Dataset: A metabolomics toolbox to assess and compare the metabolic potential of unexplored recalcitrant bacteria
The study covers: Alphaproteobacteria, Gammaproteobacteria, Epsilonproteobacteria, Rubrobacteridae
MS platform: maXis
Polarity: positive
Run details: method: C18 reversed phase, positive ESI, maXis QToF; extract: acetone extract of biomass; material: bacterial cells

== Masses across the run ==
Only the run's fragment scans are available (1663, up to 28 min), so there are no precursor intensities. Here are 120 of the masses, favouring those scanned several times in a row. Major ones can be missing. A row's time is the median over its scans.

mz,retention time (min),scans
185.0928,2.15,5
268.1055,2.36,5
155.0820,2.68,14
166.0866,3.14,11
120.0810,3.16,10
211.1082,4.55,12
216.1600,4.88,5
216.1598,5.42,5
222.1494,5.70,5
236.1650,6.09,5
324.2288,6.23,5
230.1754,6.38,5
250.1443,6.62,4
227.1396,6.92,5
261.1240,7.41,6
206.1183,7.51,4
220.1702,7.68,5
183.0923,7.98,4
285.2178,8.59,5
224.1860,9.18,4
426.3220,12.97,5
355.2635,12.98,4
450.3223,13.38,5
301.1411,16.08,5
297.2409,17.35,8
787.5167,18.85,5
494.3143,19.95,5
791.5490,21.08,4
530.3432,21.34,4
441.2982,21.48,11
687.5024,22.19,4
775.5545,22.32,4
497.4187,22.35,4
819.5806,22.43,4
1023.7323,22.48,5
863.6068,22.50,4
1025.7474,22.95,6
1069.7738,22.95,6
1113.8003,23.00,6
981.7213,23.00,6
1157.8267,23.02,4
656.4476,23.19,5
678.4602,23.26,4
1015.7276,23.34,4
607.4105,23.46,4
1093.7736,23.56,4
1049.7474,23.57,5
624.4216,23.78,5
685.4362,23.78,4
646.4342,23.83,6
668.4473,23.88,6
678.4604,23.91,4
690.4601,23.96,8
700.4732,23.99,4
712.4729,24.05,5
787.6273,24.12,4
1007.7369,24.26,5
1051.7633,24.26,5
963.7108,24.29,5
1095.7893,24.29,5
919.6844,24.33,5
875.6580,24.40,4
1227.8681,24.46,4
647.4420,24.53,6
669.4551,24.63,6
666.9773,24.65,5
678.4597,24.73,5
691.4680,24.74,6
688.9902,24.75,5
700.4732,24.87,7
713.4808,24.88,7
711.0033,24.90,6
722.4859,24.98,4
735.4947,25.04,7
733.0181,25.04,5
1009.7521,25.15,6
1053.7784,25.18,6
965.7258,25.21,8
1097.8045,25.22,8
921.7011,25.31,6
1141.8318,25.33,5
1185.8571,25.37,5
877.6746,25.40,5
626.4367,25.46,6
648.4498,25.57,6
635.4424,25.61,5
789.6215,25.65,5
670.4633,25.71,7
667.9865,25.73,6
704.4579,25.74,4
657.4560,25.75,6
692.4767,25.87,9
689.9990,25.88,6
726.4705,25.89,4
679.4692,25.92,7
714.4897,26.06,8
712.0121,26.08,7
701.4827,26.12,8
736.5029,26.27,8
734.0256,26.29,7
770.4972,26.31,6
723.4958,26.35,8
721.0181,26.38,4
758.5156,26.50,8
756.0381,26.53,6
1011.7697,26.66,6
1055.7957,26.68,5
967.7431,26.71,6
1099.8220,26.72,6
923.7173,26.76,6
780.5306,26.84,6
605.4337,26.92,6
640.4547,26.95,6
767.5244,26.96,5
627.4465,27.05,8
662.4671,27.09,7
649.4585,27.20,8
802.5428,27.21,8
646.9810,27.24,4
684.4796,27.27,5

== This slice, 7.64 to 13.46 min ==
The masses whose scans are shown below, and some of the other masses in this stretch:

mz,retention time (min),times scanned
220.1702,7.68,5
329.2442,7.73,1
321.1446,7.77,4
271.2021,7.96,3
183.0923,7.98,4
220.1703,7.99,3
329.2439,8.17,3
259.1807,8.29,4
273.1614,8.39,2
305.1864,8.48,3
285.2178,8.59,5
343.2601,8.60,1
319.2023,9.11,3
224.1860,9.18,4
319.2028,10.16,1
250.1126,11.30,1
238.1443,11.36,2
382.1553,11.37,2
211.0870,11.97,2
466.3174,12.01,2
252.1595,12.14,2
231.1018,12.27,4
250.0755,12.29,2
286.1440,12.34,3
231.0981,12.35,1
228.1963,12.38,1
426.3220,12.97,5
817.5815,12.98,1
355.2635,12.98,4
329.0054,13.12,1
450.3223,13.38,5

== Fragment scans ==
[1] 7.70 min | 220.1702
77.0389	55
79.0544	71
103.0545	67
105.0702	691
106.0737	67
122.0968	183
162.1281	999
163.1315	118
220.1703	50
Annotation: Likely formula C14H21NO ([M+H]+, ion C14H22NO+).
Peak assignments: 77.0389 = C6H5+ | 79.0544 = C6H7+ | 103.0545 = C8H7+ | 105.0702 = C8H9+ | 122.0968 = C8H12N+ loss of C6H10O | 162.1281 = C11H16N+ loss of C3H6O | 220.1703 = precursor
Ranked candidates for C14H21NO [M+H]+: CC(=O)CC(C)(C)NCCc1ccccc1 (in silico) 0.22 | not listed 0.78

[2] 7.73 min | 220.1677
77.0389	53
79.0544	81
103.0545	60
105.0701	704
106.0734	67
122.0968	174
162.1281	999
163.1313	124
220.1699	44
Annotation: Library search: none. No formula scored well. Low-mass fragments fit 162.1281 C11H16N+.

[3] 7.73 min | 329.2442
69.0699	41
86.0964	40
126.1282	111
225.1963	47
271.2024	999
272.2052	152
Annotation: Likely formula C17H32N2O4 ([M+H]+, ion C17H33N2O4+).
Peak assignments: 69.0699 = C5H9+ | 86.0964 = C5H12N+ | 126.1282 = C8H16N+ | 225.1963 = C13H25N2O+ | 271.2024 = C14H27N2O3+ loss of C3H6O

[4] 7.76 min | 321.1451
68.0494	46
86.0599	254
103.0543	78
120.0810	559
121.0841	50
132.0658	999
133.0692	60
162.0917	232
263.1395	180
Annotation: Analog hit: acetyl-phenylalanylvaline | CC(=O)NC(Cc1ccccc1)C(=O)NC(C(=O)O)C(C)C | [M+H]+ | delta +13.9793 | +O -H2. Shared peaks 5, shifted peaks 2. That gives C16H20N2O5 ([M+H]+). Most simply CH2 oxidized to a carbonyl, position undetermined. The link is tentative.
Peak assignments: 86.0599 = C4H8NO+ | 103.0543 = C8H7+ | 120.0810 = C8H10N+ | 132.0658 = C5H10NO3+ | 162.0917 = C10H12NO+

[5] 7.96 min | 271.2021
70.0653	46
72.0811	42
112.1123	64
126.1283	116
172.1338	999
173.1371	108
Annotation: Likely formula C14H26N2O3 ([M+H]+, ion C14H27N2O3+).
Peak assignments: 70.0653 = C4H8N+ | 72.0811 = C4H10N+ | 112.1123 = C7H14N+ | 126.1283 = C8H16N+ | 172.1338 = C9H18NO2+ loss of C5H9NO

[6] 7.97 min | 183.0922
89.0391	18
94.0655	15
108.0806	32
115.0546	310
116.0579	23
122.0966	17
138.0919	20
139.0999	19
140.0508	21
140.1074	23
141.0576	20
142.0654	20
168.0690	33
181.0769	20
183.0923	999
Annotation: Tentatively Harman, Cc1nccc2c1[nH]c1ccccc12 (C12H10N2, [M+H]+).
Peak assignments: 89.0391 = C7H5+ loss of C5H6N2 | 94.0655 = C6H8N+ loss of C6H3N | 115.0546 = C9H7+ loss of C3H4N2 | 140.0508 = C10H6N+ loss of C2H5N | 142.0654 = C10H8N+ loss of C2H3N | 168.0690 = C11H8N2+• | 183.0923 = precursor
Ranked candidates for C12H10N2 [M+H]+: Harman, Cc1nccc2c1[nH]c1ccccc12 0.67 | not listed 0.33

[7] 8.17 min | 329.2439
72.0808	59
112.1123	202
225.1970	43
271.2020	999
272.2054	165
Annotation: Likely formula C17H32N2O4 ([M+H]+, ion C17H33N2O4+).
Peak assignments: 72.0808 = C4H10N+ | 112.1123 = C7H14N+ | 225.1970 = C13H25N2O+ | 271.2020 = C14H27N2O3+ loss of C3H6O

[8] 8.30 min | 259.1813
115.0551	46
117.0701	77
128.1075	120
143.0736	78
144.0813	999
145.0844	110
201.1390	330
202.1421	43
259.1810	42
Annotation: Likely formula C16H22N2O ([M+H]+, ion C16H23N2O+).
Peak assignments: 115.0551 = C9H7+ | 117.0701 = C9H9+ | 128.1075 = C7H14NO+ | 144.0813 = C10H10N+ | 201.1390 = C13H17N2+ loss of C3H6O | 259.1810 = precursor
Ranked candidates for C16H22N2O [M+H]+: CC(=O)CC(C)(C)NCCc1c[nH]c2ccccc12 (in silico) 0.13 | not listed 0.87

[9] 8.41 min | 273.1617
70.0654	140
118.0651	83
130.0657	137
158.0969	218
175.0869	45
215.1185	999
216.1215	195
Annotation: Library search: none. Candidate ion formulas, none certain: C16H21N2O2+, score 0.16. Low-mass fragments fit 158.0969 C11H12N+, 130.0657 C9H8N+, 70.0654 C4H8N+.

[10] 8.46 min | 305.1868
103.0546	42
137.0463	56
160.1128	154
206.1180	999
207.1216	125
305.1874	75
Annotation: Likely formula C17H24N2O3 ([M+H]+, ion C17H25N2O3+).
Peak assignments: 103.0546 = C8H7+ | 160.1128 = C11H14N+ | 206.1180 = C12H16NO2+ loss of C5H9NO | 305.1874 = precursor
Ranked candidates for C17H24N2O3 [M+H]+: CC(C)C1NC(C)(C)N(C(Cc2ccccc2)C(=O)O)C1=O (in silico) 0.13 | not listed 0.87

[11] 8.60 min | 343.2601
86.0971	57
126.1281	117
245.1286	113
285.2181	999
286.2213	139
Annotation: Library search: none. Candidate ion formulas, none certain: C18H35N2O4+, score 0.58. The first would be C18H34N2O4 as [M+H]+. Under C18H35N2O4+: assigned ions: 285.2181 C15H29N2O3+, 126.1281 C8H16N+, 86.0971 C5H12N+.

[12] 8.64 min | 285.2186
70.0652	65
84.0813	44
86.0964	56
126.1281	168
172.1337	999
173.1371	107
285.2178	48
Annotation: Likely formula C15H28N2O3 ([M+H]+, ion C15H29N2O3+).
Peak assignments: 70.0652 = C4H8N+ | 84.0813 = C5H10N+ | 86.0964 = C5H12N+ | 126.1281 = C8H16N+ | 172.1337 = C9H18NO2+ | 285.2178 = precursor

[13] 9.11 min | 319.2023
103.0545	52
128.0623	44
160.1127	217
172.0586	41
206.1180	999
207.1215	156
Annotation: Likely formula C18H26N2O3 ([M+H]+, ion C18H27N2O3+). Class: Carboxylic acids and derivatives.
Peak assignments: 103.0545 = C8H7+ | 160.1127 = C11H14N+ | 206.1180 = C12H16NO2+
Ranked candidates for C18H26N2O3 [M+H]+: CC(C)CC1NC(C)(C)N(C(Cc2ccccc2)C(=O)O)C1=O (in silico) 0.10 | not listed 0.90

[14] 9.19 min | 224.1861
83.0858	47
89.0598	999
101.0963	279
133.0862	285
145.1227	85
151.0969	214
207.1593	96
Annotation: [M+NH4]+ of C10H22O4: Triethylene glycol monobutyl ether, CCCCOCCOCCOCCO.
Peak assignments: 83.0858 = C6H11+ | 89.0598 = C4H9O2+ (piece *CCOCCO) | 101.0963 = C6H13O+ (piece *CCOCCCC) | 145.1227 = C8H17O2+ (piece *CCOCCOCCCC) | 151.0969 = C6H15O4+ (piece *OCCOCCOCCO) | 207.1593 = C10H23O4+ loss of NH3
Ranked candidates for C10H22O4 [M+NH4]+: Triethylene glycol monobutyl ether, CCCCOCCOCCOCCO 0.97 | not listed 0.03

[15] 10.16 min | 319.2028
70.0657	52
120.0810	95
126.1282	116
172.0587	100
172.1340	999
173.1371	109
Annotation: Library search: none. Candidate ion formulas, none certain: C18H27N2O3+, score 0.24. Low-mass fragments fit 126.1282 C8H16N+, 120.0810 C8H10N+, 70.0657 C4H8N+.

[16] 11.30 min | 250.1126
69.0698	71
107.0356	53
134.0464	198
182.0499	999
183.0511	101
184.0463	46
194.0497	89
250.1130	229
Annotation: The ion is C11H16N5S+.
Peak assignments: 69.0698 = C5H9+ | 107.0356 = C4H3N4+ | 134.0464 = C5H4N5+ | 182.0499 = C6H8N5S+ loss of C5H8 | 194.0497 = C7H8N5S+ loss of C4H8 | 250.1130 = precursor

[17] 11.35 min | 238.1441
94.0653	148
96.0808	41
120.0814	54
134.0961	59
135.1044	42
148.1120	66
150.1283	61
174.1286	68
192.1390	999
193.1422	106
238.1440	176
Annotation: Likely formula C13H19NO3 ([M+H]+, ion C13H20NO3+).
Peak assignments: 94.0653 = C6H8N+ | 96.0808 = C6H10N+ | 120.0814 = C8H10N+ | 134.0961 = C9H12N+ | 148.1120 = C10H14N+ loss of C3H6O3 | 150.1283 = C10H16N+ loss of C3H4O3 | 174.1286 = C12H16N+ loss of CH2O2 + H2O | 192.1390 = C12H18NO+ loss of CH2O2 | 238.1440 = precursor

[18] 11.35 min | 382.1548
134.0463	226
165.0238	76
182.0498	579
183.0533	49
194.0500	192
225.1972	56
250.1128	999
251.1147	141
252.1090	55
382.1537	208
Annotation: [M+H]+ of C16H23N5O4S, probably CSc1nc(NCC=C(C)C)c2ncn(C3OC(CO)C(O)C3O)c2n1. Class: Purine nucleosides.
Peak assignments: 134.0463 = C5H4N5+ | 165.0238 = C6H5N4S+ | 182.0498 = C6H8N5S+ | 194.0500 = C7H8N5S+ | 250.1128 = C11H16N5S+ (piece *n1cnc2c(NCC=C(C)C)nc(SC)nc21) | 252.1090 = C10H14N5O3+ | 382.1537 = precursor
Ranked candidates for C16H23N5O4S [M+H]+: CSc1nc(NCC=C(C)C)c2ncn(C3OC(CO)C(O)C3O)c2n1 0.76 | not listed 0.24

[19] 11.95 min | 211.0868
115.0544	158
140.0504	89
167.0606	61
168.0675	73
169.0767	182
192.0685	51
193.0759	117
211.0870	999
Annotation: Tentatively 1-acetyl beta carboline, CC(=O)c1nccc2c1[nH]c1ccccc12 or a related isomer (C13H10N2O, [M+H]+).
Peak assignments: 115.0544 = C9H7+ loss of C4H4N2O | 140.0504 = C10H6N+ loss of C3H5NO | 167.0606 = C11H7N2+ loss of C2H4O | 169.0767 = C11H9N2+ loss of C2H2O | 192.0685 = C13H8N2+• | 193.0759 = C13H9N2+ loss of H2O | 211.0870 = precursor
Ranked candidates for C13H10N2O [M+H]+: 1-acetyl beta carboline, CC(=O)c1nccc2c1[nH]c1ccccc12 0.48 | 1-(1H-perimidin-2-yl)ethanone, CC(=O)C1=Nc2cccc3cccc(c23)N1 0.06 | 1-(9H-pyrido[3,4-b]indol-4-yl)ethanone, CC(=O)c1cncc2[nH]c3ccccc3c12 0.03 | not listed 0.43

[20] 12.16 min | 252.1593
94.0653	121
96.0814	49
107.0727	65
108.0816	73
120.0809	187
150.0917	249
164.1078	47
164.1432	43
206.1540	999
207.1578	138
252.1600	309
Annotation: Likely formula C14H21NO3 ([M+H]+, ion C14H22NO3+).
Peak assignments: 94.0653 = C6H8N+ | 96.0814 = C6H10N+ | 108.0816 = C7H10N+ | 120.0809 = C8H10N+ | 150.0917 = C9H12NO+ | 164.1078 = C10H14NO+ loss of C4H8O2 | 164.1432 = C11H18N+ loss of C3H4O3 | 206.1540 = C13H20NO+ loss of CH2O2 | 252.1600 = precursor

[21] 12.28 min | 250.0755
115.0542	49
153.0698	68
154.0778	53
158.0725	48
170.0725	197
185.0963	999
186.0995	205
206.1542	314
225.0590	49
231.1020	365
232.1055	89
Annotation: Probably not a sample metabolite as such: calcium adduct ion, CaC11H16NO3+.

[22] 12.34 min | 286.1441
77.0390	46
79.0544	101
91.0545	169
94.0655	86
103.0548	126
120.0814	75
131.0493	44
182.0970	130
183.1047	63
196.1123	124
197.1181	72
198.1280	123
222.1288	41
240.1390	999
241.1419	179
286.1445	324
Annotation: Likely formula C17H19NO3 ([M+H]+, ion C17H20NO3+).
Peak assignments: 77.0390 = C6H5+ | 79.0544 = C6H7+ | 91.0545 = C7H7+ | 94.0655 = C6H8N+ | 103.0548 = C8H7+ | 120.0814 = C8H10N+ | 131.0493 = C9H7O+ | 182.0970 = C13H12N+ | 196.1123 = C14H14N+ loss of C3H6O3 | 197.1181 = C11H17O3+ loss of C6H3N | 198.1280 = C14H16N+ loss of C3H4O3 | 222.1288 = C16H16N+ loss of CH2O2 + H2O | 240.1390 = C16H18NO+ loss of CH2O2 | 286.1445 = precursor

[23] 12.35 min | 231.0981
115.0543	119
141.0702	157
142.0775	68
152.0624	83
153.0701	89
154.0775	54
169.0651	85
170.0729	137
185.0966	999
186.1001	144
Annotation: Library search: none. No formula scored well.

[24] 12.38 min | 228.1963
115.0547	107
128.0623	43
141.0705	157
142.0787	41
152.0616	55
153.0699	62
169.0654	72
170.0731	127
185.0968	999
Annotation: Best ion formula, uncertain: C13H26NO2+. Some main peaks are unassigned, so the spectrum may be mixed.

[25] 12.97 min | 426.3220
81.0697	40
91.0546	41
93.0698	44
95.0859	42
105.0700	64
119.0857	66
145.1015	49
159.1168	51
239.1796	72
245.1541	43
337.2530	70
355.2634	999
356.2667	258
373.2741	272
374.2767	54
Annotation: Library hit: cholic acid; C24H40O5; [M+NH4]+; C(=O)(O)CCC(C)C1CCC2C3C(O)CC4CC(O)CCC4(C)C3CC(O)C12C.
Peak assignments: 81.0697 = C6H9+ | 93.0698 = C7H9+ | 95.0859 = C7H11+ | 105.0700 = C8H9+ | 119.0857 = C9H11+ | 145.1015 = C11H13+ | 159.1168 = C12H15+ | 337.2530 = C24H33O+ | 355.2634 = C24H35O2+ | 373.2741 = C24H37O3+ loss of 2 H2O + NH3

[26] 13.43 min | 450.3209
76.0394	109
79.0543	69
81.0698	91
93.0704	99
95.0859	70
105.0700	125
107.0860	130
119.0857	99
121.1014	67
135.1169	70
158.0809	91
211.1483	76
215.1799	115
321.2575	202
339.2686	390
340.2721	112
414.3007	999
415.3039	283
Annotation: Likely Glycoursodeoxycholic acid, CC(CCC(=O)NCC(=O)O)C1CCC2C3C(O)CC4CC(O)CCC4(C)C3CCC12C or a close isomer (C26H43NO5, [M+H]+). A better scan would help confirm this.
Peak assignments: 76.0394 = C2H6NO2+ | 79.0543 = C6H7+ | 81.0698 = C6H9+ | 93.0704 = C7H9+ | 95.0859 = C7H11+ | 105.0700 = C8H9+ | 107.0860 = C8H11+ | 119.0857 = C9H11+ | 121.1014 = C9H13+ | 135.1169 = C10H15+ | 158.0809 = C7H12NO3+ | 211.1483 = C16H19+ | 215.1799 = C16H23+ | 321.2575 = C24H33+ | 339.2686 = C24H35O+ | 414.3007 = C26H40NO3+ loss of 2 H2O
Ranked candidates for C26H43NO5 [M+H]+: Glycoursodeoxycholic acid, CC(CCC(=O)NCC(=O)O)C1CCC2C3C(O)CC4CC(O)CCC4(C)C3CCC12C 0.22 | Glycohyodeoxycholic acid, CC(CCC(=O)NCC(=O)O)C1CCC2C3CC(O)C4CC(O)CCC4(C)C3CCC12C 0.11 | glycodeoxycholic acid, CC(CCC(=O)NCC(=O)O)C1CCC2C3CCC4CC(O)CCC4(C)C3CC(O)C12C 0.10 | not listed 0.57

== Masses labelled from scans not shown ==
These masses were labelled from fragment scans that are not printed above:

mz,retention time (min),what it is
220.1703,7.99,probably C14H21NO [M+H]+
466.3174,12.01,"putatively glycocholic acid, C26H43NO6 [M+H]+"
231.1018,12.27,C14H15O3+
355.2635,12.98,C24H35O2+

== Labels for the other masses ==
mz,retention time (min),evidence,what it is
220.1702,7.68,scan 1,probably C14H21NO [M+H]+
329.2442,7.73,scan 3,probably C17H32N2O4 [M+H]+
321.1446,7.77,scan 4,probably C16H20N2O5 [M+H]+
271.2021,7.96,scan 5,probably C14H26N2O3 [M+H]+
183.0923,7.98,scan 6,"tentatively Harman, C12H10N2 [M+H]+"
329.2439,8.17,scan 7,probably C17H32N2O4 [M+H]+
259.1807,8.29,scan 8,probably C16H22N2O [M+H]+
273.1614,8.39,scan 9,unknown
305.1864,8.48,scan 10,probably C17H24N2O3 [M+H]+
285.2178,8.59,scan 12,probably C15H28N2O3 [M+H]+
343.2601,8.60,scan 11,unknown
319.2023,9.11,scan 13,probably C18H26N2O3 [M+H]+
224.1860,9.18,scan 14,"Triethylene glycol monobutyl ether, C10H22O4 [M+NH4]+, usually a lab contaminant"
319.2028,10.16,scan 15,unknown
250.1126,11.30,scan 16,C11H16N5S+
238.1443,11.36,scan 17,probably C13H19NO3 [M+H]+
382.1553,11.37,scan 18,"likely CSc1nc(NCC=C(C)C)c2ncn(C3OC(CO)C(O)C3O)c2n1, C16H23N5O4S [M+H]+"
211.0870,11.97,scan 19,"tentatively 1-acetyl beta carboline or an isomer, C13H10N2O [M+H]+"
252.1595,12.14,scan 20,probably C14H21NO3 [M+H]+
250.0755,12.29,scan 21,probably a calcium adduct ion
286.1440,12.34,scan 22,probably C17H19NO3 [M+H]+
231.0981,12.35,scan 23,unknown
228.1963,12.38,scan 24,tentatively C13H26NO2+ (the spectrum may be mixed)
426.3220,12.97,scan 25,"putatively cholic acid, C24H40O5 [M+NH4]+"
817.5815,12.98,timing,probably [2M+H]+ of the molecule that gives 426.3220 (putatively cholic acid)
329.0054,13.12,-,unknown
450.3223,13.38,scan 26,"likely Glycoursodeoxycholic acid or an isomer, C26H43NO5 [M+H]+"

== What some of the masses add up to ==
- At 12.97 min, 2 masses probably come from one molecule, putatively cholic acid (C24H40O5): 426.3220 [M+NH4]+ and 817.5815 [2M+H]+.